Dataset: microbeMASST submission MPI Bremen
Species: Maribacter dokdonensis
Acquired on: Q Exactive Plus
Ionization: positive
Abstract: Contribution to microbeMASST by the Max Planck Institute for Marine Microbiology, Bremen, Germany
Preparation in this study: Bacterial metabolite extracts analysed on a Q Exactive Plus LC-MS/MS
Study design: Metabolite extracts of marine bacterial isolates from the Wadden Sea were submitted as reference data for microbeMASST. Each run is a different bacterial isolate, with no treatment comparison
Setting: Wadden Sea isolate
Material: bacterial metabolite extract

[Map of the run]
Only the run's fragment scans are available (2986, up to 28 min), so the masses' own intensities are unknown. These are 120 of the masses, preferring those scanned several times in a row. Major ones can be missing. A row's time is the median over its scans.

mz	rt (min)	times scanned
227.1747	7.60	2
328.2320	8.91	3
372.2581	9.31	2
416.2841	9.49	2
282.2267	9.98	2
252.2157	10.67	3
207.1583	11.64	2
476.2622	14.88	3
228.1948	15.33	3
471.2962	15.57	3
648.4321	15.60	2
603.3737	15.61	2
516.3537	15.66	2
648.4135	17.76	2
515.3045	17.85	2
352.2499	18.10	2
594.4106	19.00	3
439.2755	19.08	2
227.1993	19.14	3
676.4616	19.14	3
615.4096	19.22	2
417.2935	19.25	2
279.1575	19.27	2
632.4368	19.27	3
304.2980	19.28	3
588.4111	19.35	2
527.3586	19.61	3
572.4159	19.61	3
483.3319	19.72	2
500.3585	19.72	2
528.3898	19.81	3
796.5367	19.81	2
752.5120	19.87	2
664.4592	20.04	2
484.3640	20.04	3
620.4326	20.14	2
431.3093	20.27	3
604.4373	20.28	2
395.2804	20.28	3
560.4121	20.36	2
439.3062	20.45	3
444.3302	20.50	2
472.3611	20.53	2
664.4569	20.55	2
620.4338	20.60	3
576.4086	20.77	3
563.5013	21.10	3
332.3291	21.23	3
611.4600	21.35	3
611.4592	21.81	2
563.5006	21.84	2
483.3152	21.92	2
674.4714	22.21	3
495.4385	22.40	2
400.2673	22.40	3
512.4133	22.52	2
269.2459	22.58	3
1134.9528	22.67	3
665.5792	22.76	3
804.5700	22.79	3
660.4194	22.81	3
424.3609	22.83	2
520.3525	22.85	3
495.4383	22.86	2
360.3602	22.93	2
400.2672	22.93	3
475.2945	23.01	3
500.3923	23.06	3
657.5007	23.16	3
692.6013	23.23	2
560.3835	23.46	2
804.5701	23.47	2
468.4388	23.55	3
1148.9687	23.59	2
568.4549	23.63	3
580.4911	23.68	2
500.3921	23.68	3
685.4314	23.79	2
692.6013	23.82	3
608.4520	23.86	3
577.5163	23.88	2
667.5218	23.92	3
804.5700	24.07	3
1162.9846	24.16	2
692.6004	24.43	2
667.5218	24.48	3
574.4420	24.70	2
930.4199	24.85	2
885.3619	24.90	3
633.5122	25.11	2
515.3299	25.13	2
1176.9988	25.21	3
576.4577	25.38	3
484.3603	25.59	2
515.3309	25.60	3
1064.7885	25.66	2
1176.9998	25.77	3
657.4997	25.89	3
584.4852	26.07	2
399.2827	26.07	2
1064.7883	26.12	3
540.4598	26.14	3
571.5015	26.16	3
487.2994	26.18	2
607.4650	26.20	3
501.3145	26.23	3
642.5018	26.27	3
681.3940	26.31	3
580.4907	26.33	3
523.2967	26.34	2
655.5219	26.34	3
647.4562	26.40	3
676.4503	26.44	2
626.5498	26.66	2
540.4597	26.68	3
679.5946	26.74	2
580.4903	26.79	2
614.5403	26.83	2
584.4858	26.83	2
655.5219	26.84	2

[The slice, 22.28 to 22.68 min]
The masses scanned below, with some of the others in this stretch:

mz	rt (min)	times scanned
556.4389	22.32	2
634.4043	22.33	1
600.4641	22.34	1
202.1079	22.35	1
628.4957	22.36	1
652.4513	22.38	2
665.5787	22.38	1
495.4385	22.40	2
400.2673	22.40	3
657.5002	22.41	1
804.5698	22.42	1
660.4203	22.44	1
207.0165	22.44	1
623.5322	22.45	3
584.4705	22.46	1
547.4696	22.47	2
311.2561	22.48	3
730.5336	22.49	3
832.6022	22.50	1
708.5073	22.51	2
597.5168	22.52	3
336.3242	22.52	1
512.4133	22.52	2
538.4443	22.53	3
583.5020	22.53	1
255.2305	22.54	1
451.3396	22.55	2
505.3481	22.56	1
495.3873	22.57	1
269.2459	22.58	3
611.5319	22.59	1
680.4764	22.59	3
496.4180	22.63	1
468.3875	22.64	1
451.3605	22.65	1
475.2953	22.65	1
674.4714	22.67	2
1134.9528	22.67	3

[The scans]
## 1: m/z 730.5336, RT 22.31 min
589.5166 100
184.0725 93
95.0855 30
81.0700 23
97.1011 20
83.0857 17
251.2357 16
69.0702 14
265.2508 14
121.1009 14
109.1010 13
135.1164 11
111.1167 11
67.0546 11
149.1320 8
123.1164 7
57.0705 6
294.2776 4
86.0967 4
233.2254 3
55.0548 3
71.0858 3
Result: Ion formula C40H77NO8P+; adduct and structure open. Class: Glycerophospholipids.
Annotated peaks:
  589.5166: C38H69O4+ (loss of C2H8NO4P)
  294.2776: C19H36NO+
  251.2357: C17H31O+
  184.0725: C5H15NO4P+
  149.1320: C11H17+
  135.1164: C10H15+
  123.1164: C9H15+
  121.1009: C9H13+
  111.1167: C8H15+
  109.1010: C8H13+
  97.1011: C7H13+
  95.0855: C7H11+
  83.0857: C6H11+
  81.0700: C6H9+
  69.0702: C5H9+
  67.0546: C5H7+
  57.0705: C4H9+

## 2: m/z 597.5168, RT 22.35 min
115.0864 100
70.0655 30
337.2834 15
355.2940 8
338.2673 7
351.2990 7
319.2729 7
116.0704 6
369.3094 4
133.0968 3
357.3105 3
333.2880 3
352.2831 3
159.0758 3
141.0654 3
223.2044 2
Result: Ion formula C35H69N2O5+; adduct and structure open. Class: Carboxylic acids and derivatives.
Annotated peaks:
  369.3094: C21H41N2O3+
  355.2940: C20H39N2O3+
  351.2990: C21H39N2O2+
  338.2673: C20H36NO3+
  337.2834: C20H37N2O2+
  319.2729: C20H35N2O+
  116.0704: C5H10NO2+
  115.0864: C5H11N2O+
  70.0655: C4H8N+

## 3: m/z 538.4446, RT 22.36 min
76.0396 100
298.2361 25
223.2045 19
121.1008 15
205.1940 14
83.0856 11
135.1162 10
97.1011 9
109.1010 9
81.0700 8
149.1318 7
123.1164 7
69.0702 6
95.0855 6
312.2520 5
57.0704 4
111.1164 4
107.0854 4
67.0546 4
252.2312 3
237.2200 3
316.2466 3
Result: [M+H]+ of C32H59NO5; a weak lead is CCCCCC=CCCCCCCCC(=O)OC(CCCCCCC)CCCCCCC(=O)NCC(=O)O or something close to it. Class: Carboxylic acids and derivatives.
Annotated peaks:
  312.2520: C18H34NO3+
  298.2361: C17H32NO3+
  223.2045: C15H27O+
  205.1940: C15H25+
  149.1318: C11H17+
  135.1162: C10H15+
  123.1164: C9H15+
  121.1008: C9H13+
  111.1164: C8H15+
  109.1010: C8H13+
  107.0854: C8H11+
  97.1011: C7H13+
  95.0855: C7H11+
  83.0856: C6H11+
  81.0700: C6H9+
  76.0396: C2H6NO2+
  69.0702: C5H9+
  57.0704: C4H9+

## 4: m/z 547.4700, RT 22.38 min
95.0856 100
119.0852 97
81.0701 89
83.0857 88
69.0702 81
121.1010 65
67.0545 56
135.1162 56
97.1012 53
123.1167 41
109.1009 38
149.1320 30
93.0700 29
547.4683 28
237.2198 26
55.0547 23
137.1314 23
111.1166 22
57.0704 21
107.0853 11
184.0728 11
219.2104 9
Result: Ion C35H63O4+, likely [M+H-H2O]+ of C35H64O5; structure open. Class: Glycerolipids.
Annotated peaks:
  547.4683: C35H63O4+ precursor
  219.2104: C16H27+
  149.1320: C11H17+
  137.1314: C10H17+
  135.1162: C10H15+
  123.1167: C9H15+
  121.1010: C9H13+
  119.0852: C9H11+
  111.1166: C8H15+
  109.1009: C8H13+
  107.0853: C8H11+
  97.1012: C7H13+
  95.0856: C7H11+
  93.0700: C7H9+
  83.0857: C6H11+
  81.0701: C6H9+
  69.0702: C5H9+
  67.0545: C5H7+
  57.0704: C4H9+
  55.0547: C4H7+

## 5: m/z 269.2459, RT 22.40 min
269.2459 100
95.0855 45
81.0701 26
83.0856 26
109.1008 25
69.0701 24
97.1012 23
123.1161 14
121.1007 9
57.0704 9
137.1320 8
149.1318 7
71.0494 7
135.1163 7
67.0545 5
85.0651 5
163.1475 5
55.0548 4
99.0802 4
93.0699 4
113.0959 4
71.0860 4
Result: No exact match. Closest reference: FOH 18:2 ([M+H]+ 267.2682), shifted by +1.9793 (+O -CH2). 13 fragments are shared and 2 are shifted. Formula C17H32O2, [M+H]+. The formula is firmer than the structure.
Annotated peaks:
  269.2459: C17H33O2+ precursor
  137.1320: C10H17+ (loss of C7H16O2)
  123.1161: C9H15+ (loss of C8H18O2)
  113.0959: C7H13O+ (loss of C10H20O)
  109.1008: C8H13+ (loss of C9H20O2)
  99.0802: C6H11O+ (loss of C11H22O)
  97.1012: C7H13+ (loss of C10H20O2)
  95.0855: C7H11+ (loss of C10H22O2)
  85.0651: C5H9O+ (loss of C12H24O)
  83.0856: C6H11+ (loss of C11H22O2)
  81.0701: C6H9+ (loss of C11H24O2)
  71.0860: C5H11+ (loss of C12H22O2)
  71.0494: C4H7O+ (loss of C13H26O)
  69.0701: C5H9+
  67.0545: C5H7+
  57.0704: C4H9+
  55.0548: C4H7+

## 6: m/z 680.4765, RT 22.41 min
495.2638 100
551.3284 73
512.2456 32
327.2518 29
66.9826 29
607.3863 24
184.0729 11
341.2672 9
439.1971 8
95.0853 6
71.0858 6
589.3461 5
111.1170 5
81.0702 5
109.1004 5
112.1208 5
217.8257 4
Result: [M+NH4]+ of C42H63O4P; a weak lead is Tris(2,4-di-tert-butylphenyl)phosphate, CC(C)(C)c1ccc(OP(=O)(Oc2ccc(C(C)(C)C)cc2C(C)(C)C)Oc2ccc(C(C)(C)C)cc2C(C)(C)C)c(C(C)(C)C)c1 or something close to it.
Candidates for C42H63O4P [M+NH4]+, with the chance of each:
  Tris(2,4-di-tert-butylphenyl)phosphate, CC(C)(C)c1ccc(OP(=O)(Oc2ccc(C(C)(C)C)cc2C(C)(C)C)Oc2ccc(C(C)(C)C)cc2C(C)(C)C)c(C(C)(C)C)c1 (0.35)
  tris(3,5-ditert-butylphenyl) phosphate, CC(C)(C)c1cc(OP(=O)(Oc2cc(C(C)(C)C)cc(C(C)(C)C)c2)Oc2cc(C(C)(C)C)cc(C(C)(C)C)c2)cc(C(C)(C)C)c1 (0.04)
  other (0.61)
Annotated peaks:
  551.3284: C34H48O4P+ (loss of C8H19N)
  495.2638: C30H40O4P+ (loss of C12H27N)
  184.0729: C5H15NO4P+
  111.1170: C8H15+
  109.1004: C8H13+
  95.0853: C7H11+
  81.0702: C6H9+
  71.0858: C5H11+

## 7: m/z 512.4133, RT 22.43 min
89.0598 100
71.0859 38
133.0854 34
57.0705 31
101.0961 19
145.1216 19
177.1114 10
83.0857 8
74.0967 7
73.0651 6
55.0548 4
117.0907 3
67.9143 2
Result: Likely Dodecylheptaglycol, CCCCCCCCCCCCOCCOCCOCCOCCOCCOCCOCCO or a close isomer (C26H54O8, [M+NH4]+). Class: Organooxygen compounds.
Annotated peaks:
  177.1114: C8H17O4+
  145.1216: C8H17O2+
  133.0854: C6H13O3+
  101.0961: C6H13O+
  89.0598: C4H9O2+
  83.0857: C6H11+
  73.0651: C4H9O+
  71.0859: C5H11+
  57.0705: C4H9+

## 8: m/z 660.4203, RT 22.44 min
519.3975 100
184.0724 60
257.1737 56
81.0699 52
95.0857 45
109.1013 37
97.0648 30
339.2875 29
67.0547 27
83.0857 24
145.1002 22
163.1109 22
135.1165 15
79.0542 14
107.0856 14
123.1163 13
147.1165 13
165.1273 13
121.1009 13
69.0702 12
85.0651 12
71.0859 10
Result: Best ion formula, uncertain: C34H63NO9P+.
Annotated peaks:
  339.2875: C21H39O3+
  257.1737: C14H25O4+
  184.0724: C5H15NO4P+
  165.1273: C11H17O+
  163.1109: C11H15O+
  147.1165: C11H15+
  145.1002: C11H13+
  135.1165: C10H15+
  123.1163: C9H15+
  121.1009: C9H13+
  109.1013: C8H13+
  107.0856: C8H11+
  97.0648: C6H9O+
  95.0857: C7H11+
  85.0651: C5H9O+
  83.0857: C6H11+
  81.0699: C6H9+
  79.0542: C6H7+
  71.0859: C5H11+
  69.0702: C5H9+
  67.0547: C5H7+

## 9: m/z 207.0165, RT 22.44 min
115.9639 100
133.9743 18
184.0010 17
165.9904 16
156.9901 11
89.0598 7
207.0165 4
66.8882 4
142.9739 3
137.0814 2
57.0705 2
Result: Reads as inorganic or metal-containing ion.

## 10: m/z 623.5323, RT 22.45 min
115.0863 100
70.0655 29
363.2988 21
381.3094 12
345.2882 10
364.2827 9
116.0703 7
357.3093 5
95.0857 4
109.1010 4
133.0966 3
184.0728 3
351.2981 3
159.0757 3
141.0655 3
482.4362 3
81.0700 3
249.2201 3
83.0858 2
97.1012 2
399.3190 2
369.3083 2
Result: Ion C37H71N2O5+, likely [M+H]+ of C37H70N2O5; structure open. Class: Carboxylic acids and derivatives.
Candidates for C37H70N2O5 [M+H]+, with the chance of each:
  CCCCCCCC=CC(CCCCCCC(=O)NC(CCCN)C(=O)O)OC(=O)CCCCCCCCCCCCCC (0.16)
  CCCCCCC=CCCCCCCCC(=O)OC(CCCCCCCC)CCCCCCC(=O)NC(CCCN)C(=O)O (0.06)
  CCCCCCCCC=CCCCC(CCCCCCCC(=O)NC(CCCN)C(=O)O)OC(=O)CCCCCCCCC (0.05)
  other (0.73)
Annotated peaks:
  381.3094: C22H41N2O3+
  364.2827: C22H38NO3+
  363.2988: C22H39N2O2+
  357.3093: C20H41N2O3+
  116.0703: C5H10NO2+
  115.0863: C5H11N2O+
  70.0655: C4H8N+

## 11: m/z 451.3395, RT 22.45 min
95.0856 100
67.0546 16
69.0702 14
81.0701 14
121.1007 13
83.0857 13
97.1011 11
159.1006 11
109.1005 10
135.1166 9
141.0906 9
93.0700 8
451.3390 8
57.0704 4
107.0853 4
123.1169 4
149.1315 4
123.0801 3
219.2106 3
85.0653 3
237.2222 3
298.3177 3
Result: Ion formula C27H47O5+; adduct and structure open. May be an in-source fragment.
Annotated peaks:
  451.3390: C27H47O5+ precursor
  159.1006: C8H15O3+
  141.0906: C8H13O2+
  135.1166: C10H15+
  121.1007: C9H13+
  109.1005: C8H13+
  107.0853: C8H11+
  97.1011: C7H13+
  95.0856: C7H11+
  93.0700: C7H9+
  83.0857: C6H11+
  81.0701: C6H9+
  69.0702: C5H9+
  67.0546: C5H7+
  57.0704: C4H9+

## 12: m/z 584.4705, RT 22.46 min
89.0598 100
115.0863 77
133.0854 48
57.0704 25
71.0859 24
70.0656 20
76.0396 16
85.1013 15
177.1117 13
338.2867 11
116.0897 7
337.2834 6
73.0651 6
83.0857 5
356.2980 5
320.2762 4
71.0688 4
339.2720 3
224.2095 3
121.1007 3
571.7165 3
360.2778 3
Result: [M+NH4]+ of C30H62O9; a weak lead is CCCCCCCCCCCCCCOCCOCCOCCOCCOCCOCCOCCOCCO or something close to it. Class: Organooxygen compounds.
Candidates for C30H62O9 [M+NH4]+, with the chance of each:
  CCCCCCCCCCCCCCOCCOCCOCCOCCOCCOCCOCCOCCO (0.38)
  other (0.62)
Annotated peaks:
  177.1117: C8H17O4+
  133.0854: C6H13O3+
  89.0598: C4H9O2+
  85.1013: C6H13+
  83.0857: C6H11+
  73.0651: C4H9O+
  71.0859: C5H11+
  57.0704: C4H9+

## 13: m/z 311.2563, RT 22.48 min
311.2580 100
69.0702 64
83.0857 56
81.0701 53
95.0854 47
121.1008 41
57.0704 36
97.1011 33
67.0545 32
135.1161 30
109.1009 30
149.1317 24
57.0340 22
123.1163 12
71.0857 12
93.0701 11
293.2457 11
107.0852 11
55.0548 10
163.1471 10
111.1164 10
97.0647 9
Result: A weak lead: MG 16:1, C19H36O4, [M+H-H2O]+.
Annotated peaks:
  311.2580: C19H35O3+ precursor
  163.1471: C12H19+ (loss of C7H16O3)
  149.1317: C11H17+ (loss of C8H18O3)
  135.1161: C10H15+ (loss of C9H20O3)
  123.1163: C9H15+ (loss of C10H20O3)
  121.1008: C9H13+ (loss of C10H22O3)
  111.1164: C8H15+
  109.1009: C8H13+
  107.0852: C8H11+
  97.1011: C7H13+
  97.0647: C6H9O+
  95.0854: C7H11+
  93.0701: C7H9+
  83.0857: C6H11+
  81.0701: C6H9+
  71.0857: C5H11+
  69.0702: C5H9+
  67.0545: C5H7+
  57.0704: C4H9+
  57.0340: C3H5O+
  55.0548: C4H7+

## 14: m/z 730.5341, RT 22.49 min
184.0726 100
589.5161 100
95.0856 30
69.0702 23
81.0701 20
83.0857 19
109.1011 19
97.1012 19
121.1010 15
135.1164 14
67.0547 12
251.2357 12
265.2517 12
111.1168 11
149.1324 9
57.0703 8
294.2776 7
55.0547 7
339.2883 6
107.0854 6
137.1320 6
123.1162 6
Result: Ion formula C40H77NO8P+; adduct and structure open. Class: Glycerophospholipids.
Annotated peaks:
  589.5161: C38H69O4+ (loss of C2H8NO4P)
  339.2883: C21H39O3+
  294.2776: C19H36NO+
  265.2517: C18H33O+
  251.2357: C17H31O+
  184.0726: C5H15NO4P+
  149.1324: C11H17+
  137.1320: C10H17+
  135.1164: C10H15+
  123.1162: C9H15+
  121.1010: C9H13+
  111.1168: C8H15+
  109.1011: C8H13+
  107.0854: C8H11+
  97.1012: C7H13+
  95.0856: C7H11+
  83.0857: C6H11+
  81.0701: C6H9+
  69.0702: C5H9+
  67.0547: C5H7+
  57.0703: C4H9+
  55.0547: C4H7+

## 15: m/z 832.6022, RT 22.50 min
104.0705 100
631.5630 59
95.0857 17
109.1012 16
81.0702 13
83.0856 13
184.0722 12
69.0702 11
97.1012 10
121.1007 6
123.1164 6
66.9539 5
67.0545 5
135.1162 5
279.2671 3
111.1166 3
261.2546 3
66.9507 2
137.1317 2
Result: Fragments with one fitting formula: 123.1164 C9H15+, 121.1007 C9H13+, 109.1012 C8H13+, 104.0705 C4H10NO2+, 97.1012 C7H13+, 95.0857 C7H11+, 83.0856 C6H11+, 81.0702 C6H9+, 69.0702 C5H9+, 67.0545 C5H7+.

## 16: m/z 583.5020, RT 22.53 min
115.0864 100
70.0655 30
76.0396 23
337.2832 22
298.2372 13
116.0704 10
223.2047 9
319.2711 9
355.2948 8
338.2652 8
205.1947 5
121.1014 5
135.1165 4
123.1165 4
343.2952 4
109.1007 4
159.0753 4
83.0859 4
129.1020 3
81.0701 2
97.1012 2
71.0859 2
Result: Ion C34H67N2O5+, likely [M+H]+ of C34H66N2O5; structure open. Class: Carboxylic acids and derivatives.
Candidates for C34H66N2O5 [M+H]+, with the chance of each:
  CCCCCCCCCCCCCC(=O)OC(CCCCCCCCCCCC)CC(=O)NC(CCCN)C(=O)O (in silico) (0.08)
  5-amino-2-(8-tridecanoyloxyhexadecanoylamino)pentanoic acid, CCCCCCCCCCCCC(=O)OC(CCCCCCCC)CCCCCCC(=O)NC(CCCN)C(=O)O (0.04)
  5-amino-2-(9-dodecanoyloxyheptadecanoylamino)pentanoic acid, CCCCCCCCCCCC(=O)OC(CCCCCCCC)CCCCCCCC(=O)NC(CCCN)C(=O)O (0.04)
  other (0.84)
Annotated peaks:
  355.2948: C20H39N2O3+
  343.2952: C19H39N2O3+
  337.2832: C20H37N2O2+
  298.2372: C17H32NO3+
  223.2047: C15H27O+
  205.1947: C15H25+
  135.1165: C10H15+
  123.1165: C9H15+
  121.1014: C9H13+
  116.0704: C5H10NO2+
  115.0864: C5H11N2O+
  76.0396: C2H6NO2+
  70.0655: C4H8N+

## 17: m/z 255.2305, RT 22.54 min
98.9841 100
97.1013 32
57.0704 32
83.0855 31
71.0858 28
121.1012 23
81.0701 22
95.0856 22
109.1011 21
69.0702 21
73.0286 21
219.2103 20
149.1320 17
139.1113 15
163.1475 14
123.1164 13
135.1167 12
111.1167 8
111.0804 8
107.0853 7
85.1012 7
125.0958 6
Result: Ion formula C16H31O2+; adduct and structure open. Class: Fatty Acyls.
Annotated peaks:
  219.2103: C16H27+ (loss of 2 H2O)
  139.1113: C9H15O+ (loss of C7H16O)
  135.1167: C10H15+
  125.0958: C8H13O+ (loss of C8H18O)
  123.1164: C9H15+ (loss of C7H16O2)
  121.1012: C9H13+
  111.1167: C8H15+ (loss of C8H16O2)
  111.0804: C7H11O+ (loss of C9H20O)
  109.1011: C8H13+ (loss of C8H18O2)
  107.0853: C8H11+
  97.1013: C7H13+ (loss of C9H18O2)
  95.0856: C7H11+ (loss of C9H20O2)
  85.1012: C6H13+ (loss of C10H18O2)
  83.0855: C6H11+ (loss of C10H20O2)
  81.0701: C6H9+ (loss of C10H22O2)
  73.0286: C3H5O2+ (loss of C13H26)
  71.0858: C5H11+ (loss of C11H20O2)
  69.0702: C5H9+ (loss of C11H22O2)
  57.0704: C4H9+ (loss of C12H22O2)

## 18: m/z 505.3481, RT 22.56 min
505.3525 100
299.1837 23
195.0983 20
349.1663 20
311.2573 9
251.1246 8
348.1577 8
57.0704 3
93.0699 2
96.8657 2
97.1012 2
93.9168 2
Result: Fragments with one fitting formula: 97.1012 C7H13+, 93.0699 C7H9+, 57.0704 C4H9+.

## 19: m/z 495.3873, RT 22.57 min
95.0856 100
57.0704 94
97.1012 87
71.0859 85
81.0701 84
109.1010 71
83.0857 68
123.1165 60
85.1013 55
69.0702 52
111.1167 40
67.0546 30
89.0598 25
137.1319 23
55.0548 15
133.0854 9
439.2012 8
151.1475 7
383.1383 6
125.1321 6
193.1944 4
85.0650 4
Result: Ion C26H55O8+, likely [M+H]+ of C26H54O8; structure open. Class: Organooxygen compounds. This scan alone may not settle the call.
Candidates for C26H54O8 [M+H]+, with the chance of each:
  Dodecylheptaglycol, CCCCCCCCCCCCOCCOCCOCCOCCOCCOCCOCCO (0.41)
  other (0.59)
Annotated peaks:
  193.1944: C14H25+
  151.1475: C11H19+
  137.1319: C10H17+
  133.0854: C6H13O3+
  125.1321: C9H17+
  123.1165: C9H15+
  111.1167: C8H15+
  109.1010: C8H13+
  97.1012: C7H13+
  95.0856: C7H11+
  89.0598: C4H9O2+
  85.1013: C6H13+
  83.0857: C6H11+
  81.0701: C6H9+
  71.0859: C5H11+
  69.0702: C5H9+
  67.0546: C5H7+
  57.0704: C4H9+
  55.0548: C4H7+

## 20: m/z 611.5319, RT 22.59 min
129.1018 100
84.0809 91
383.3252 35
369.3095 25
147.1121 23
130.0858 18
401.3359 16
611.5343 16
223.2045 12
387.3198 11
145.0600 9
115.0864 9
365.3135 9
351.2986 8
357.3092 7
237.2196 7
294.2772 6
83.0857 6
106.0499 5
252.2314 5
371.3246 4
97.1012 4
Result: [M+H]+ of C36H70N2O5; a weak lead is 5-amino-2-(9-undecanoyloxyicosanoylamino)pentanoic acid, CCCCCCCCCCCC(CCCCCCCC(=O)NC(CCCN)C(=O)O)OC(=O)CCCCCCCCCC or something close to it. Class: Carboxylic acids and derivatives.
Annotated peaks:
  611.5343: C36H71N2O5+ precursor
  401.3359: C22H45N2O4+
  387.3198: C21H43N2O4+
  383.3252: C22H43N2O3+
  369.3095: C21H41N2O3+
  357.3092: C20H41N2O3+
  351.2986: C21H39N2O2+
  252.2314: C16H30NO+
  223.2045: C15H27O+
  147.1121: C6H15N2O2+
  145.0600: C5H9N2O3+
  130.0858: C6H12NO2+
  129.1018: C6H13N2O+
  115.0864: C5H11N2O+
  106.0499: C3H8NO3+
  97.1012: C7H13+
  84.0809: C5H10N+
  83.0857: C6H11+

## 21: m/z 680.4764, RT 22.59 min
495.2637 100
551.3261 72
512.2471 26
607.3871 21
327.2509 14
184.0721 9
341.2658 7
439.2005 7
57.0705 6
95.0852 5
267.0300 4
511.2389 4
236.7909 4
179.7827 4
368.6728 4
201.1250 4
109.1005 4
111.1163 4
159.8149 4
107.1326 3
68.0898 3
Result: [M+NH4]+ of C42H63O4P; a weak lead is Tris(2,4-di-tert-butylphenyl)phosphate, CC(C)(C)c1ccc(OP(=O)(Oc2ccc(C(C)(C)C)cc2C(C)(C)C)Oc2ccc(C(C)(C)C)cc2C(C)(C)C)c(C(C)(C)C)c1 or something close to it.
Candidates for C42H63O4P [M+NH4]+, with the chance of each:
  Tris(2,4-di-tert-butylphenyl)phosphate, CC(C)(C)c1ccc(OP(=O)(Oc2ccc(C(C)(C)C)cc2C(C)(C)C)Oc2ccc(C(C)(C)C)cc2C(C)(C)C)c(C(C)(C)C)c1 (0.35)
  tris(3,5-ditert-butylphenyl) phosphate, CC(C)(C)c1cc(OP(=O)(Oc2cc(C(C)(C)C)cc(C(C)(C)C)c2)Oc2cc(C(C)(C)C)cc(C(C)(C)C)c2)cc(C(C)(C)C)c1 (0.04)
  other (0.61)
Annotated peaks:
  551.3261: C34H48O4P+ (loss of C8H19N)
  495.2637: C30H40O4P+ (loss of C12H27N)
  184.0721: C5H15NO4P+
  95.0852: C7H11+
  57.0705: C4H9+

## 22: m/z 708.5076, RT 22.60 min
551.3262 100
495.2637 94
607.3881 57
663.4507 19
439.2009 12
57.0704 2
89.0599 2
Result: Formula candidates: C44H71NO4P+, score 0.10. Losses from the precursor: C2H7N to 663.4507.

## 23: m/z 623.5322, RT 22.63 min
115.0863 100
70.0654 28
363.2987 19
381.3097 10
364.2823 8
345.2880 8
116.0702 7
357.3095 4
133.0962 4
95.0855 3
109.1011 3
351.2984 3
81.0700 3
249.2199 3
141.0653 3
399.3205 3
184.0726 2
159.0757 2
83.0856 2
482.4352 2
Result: Ion C37H71N2O5+, likely [M+H]+ of C37H70N2O5; structure open. Class: Carboxylic acids and derivatives.
Candidates for C37H70N2O5 [M+H]+, with the chance of each:
  CCCCCCCC=CC(CCCCCCC(=O)NC(CCCN)C(=O)O)OC(=O)CCCCCCCCCCCCCC (0.16)
  CCCCCCC=CCCCCCCCC(=O)OC(CCCCCCCC)CCCCCCC(=O)NC(CCCN)C(=O)O (0.06)
  CCCCCCCCC=CCCCC(CCCCCCCC(=O)NC(CCCN)C(=O)O)OC(=O)CCCCCCCCC (0.05)
  other (0.73)
Annotated peaks:
  381.3097: C22H41N2O3+
  363.2987: C22H39N2O2+
  357.3095: C20H41N2O3+
  116.0702: C5H10NO2+
  115.0863: C5H11N2O+
  70.0654: C4H8N+

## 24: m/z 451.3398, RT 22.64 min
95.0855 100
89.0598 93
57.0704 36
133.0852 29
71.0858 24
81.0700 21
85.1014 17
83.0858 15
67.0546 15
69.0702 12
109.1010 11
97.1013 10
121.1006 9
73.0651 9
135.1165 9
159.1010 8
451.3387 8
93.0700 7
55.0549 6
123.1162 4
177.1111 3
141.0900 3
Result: Ion formula C27H47O5+; adduct and structure open. This scan alone may not settle the call.
Annotated peaks:
  451.3387: C27H47O5+ precursor
  159.1010: C8H15O3+
  135.1165: C10H15+
  123.1162: C9H15+
  121.1006: C9H13+
  109.1010: C8H13+
  97.1013: C7H13+
  95.0855: C7H11+
  93.0700: C7H9+
  85.1014: C6H13+
  83.0858: C6H11+
  81.0700: C6H9+
  73.0651: C4H9O+
  71.0858: C5H11+
  69.0702: C5H9+
  67.0546: C5H7+
  57.0704: C4H9+
  55.0549: C4H7+

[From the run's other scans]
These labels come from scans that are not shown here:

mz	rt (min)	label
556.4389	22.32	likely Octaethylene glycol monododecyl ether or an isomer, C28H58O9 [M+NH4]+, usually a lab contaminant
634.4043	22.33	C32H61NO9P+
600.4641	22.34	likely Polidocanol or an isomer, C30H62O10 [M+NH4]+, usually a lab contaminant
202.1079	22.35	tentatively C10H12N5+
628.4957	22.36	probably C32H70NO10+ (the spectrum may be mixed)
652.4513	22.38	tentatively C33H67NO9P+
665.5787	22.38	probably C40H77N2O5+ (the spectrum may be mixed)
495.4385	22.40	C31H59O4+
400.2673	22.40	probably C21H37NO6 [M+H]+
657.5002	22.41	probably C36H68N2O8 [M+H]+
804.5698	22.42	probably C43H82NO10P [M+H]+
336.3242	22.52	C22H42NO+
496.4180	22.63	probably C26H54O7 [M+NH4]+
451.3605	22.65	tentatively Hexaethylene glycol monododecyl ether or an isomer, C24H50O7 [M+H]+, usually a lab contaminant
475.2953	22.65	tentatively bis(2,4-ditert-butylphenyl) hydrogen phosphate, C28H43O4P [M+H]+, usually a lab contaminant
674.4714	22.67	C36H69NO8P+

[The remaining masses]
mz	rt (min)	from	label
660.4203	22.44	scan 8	tentatively C34H63NO9P+
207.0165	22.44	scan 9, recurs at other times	probably an inorganic or metal-containing ion (perhaps background, or a peak's tail)
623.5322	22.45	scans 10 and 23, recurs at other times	probably C37H70N2O5 [M+H]+ (perhaps background, or a peak's tail)
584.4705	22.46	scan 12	tentatively CCCCCCCCCCCCCCOCCOCCOCCOCCOCCOCCOCCOCCO or an isomer, C30H62O9 [M+NH4]+, usually a lab contaminant
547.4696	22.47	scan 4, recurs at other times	probably C35H64O5 [M+H-H2O]+ (perhaps background, or a peak's tail)
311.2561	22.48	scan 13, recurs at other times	tentatively MG 16:1, C19H36O4 [M+H-H2O]+ (perhaps background, or a peak's tail)
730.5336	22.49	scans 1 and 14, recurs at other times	C40H77NO8P+ (perhaps background, or a peak's tail)
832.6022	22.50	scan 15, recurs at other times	not assigned (perhaps background, or a peak's tail)
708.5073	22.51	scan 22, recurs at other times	not assigned (perhaps background, or a peak's tail)
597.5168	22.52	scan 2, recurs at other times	C35H69N2O5+ (perhaps background, or a peak's tail)
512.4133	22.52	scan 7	likely Dodecylheptaglycol or an isomer, C26H54O8 [M+NH4]+, usually a lab contaminant
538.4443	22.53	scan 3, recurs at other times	tentatively CCCCCC=CCCCCCCCC(=O)OC(CCCCCCC)CCCCCCC(=O)NCC(=O)O or an isomer, C32H59NO5 [M+H]+ (perhaps background, or a peak's tail)
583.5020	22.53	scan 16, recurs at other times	probably C34H66N2O5 [M+H]+ (perhaps background, or a peak's tail)
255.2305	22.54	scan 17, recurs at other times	C16H31O2+ (perhaps background, or a peak's tail)
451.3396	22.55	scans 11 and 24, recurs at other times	C27H47O5+ (perhaps background, or a peak's tail)
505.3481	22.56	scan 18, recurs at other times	not assigned (perhaps background, or a peak's tail)
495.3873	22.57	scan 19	probably C26H54O8 [M+H]+, in a PEG-type series, so probably a contaminant
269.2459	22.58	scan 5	probably C17H32O2 [M+H]+
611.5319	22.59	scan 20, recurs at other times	tentatively 5-amino-2-(9-undecanoyloxyicosanoylamino)pentanoic acid or an isomer, C36H70N2O5 [M+H]+ (perhaps background, or a peak's tail)
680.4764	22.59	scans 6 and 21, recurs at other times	tentatively Tris(2,4-di-tert-butylphenyl)phosphate or an isomer, C42H63O4P [M+NH4]+, usually a lab contaminant (perhaps background, or a peak's tail)
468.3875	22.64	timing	probably [M+NH4]+ of the molecule that gives 451.3605 (tentatively Hexaethylene glycol monododecyl ether or an isomer), usually a lab contaminant
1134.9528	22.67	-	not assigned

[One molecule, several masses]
- At 22.65 min, 2 masses probably come from one molecule, tentatively Hexaethylene glycol monododecyl ether or an isomer (C24H50O7), usually a lab contaminant: 451.3605 [M+H]+ and 468.3875 [M+NH4]+.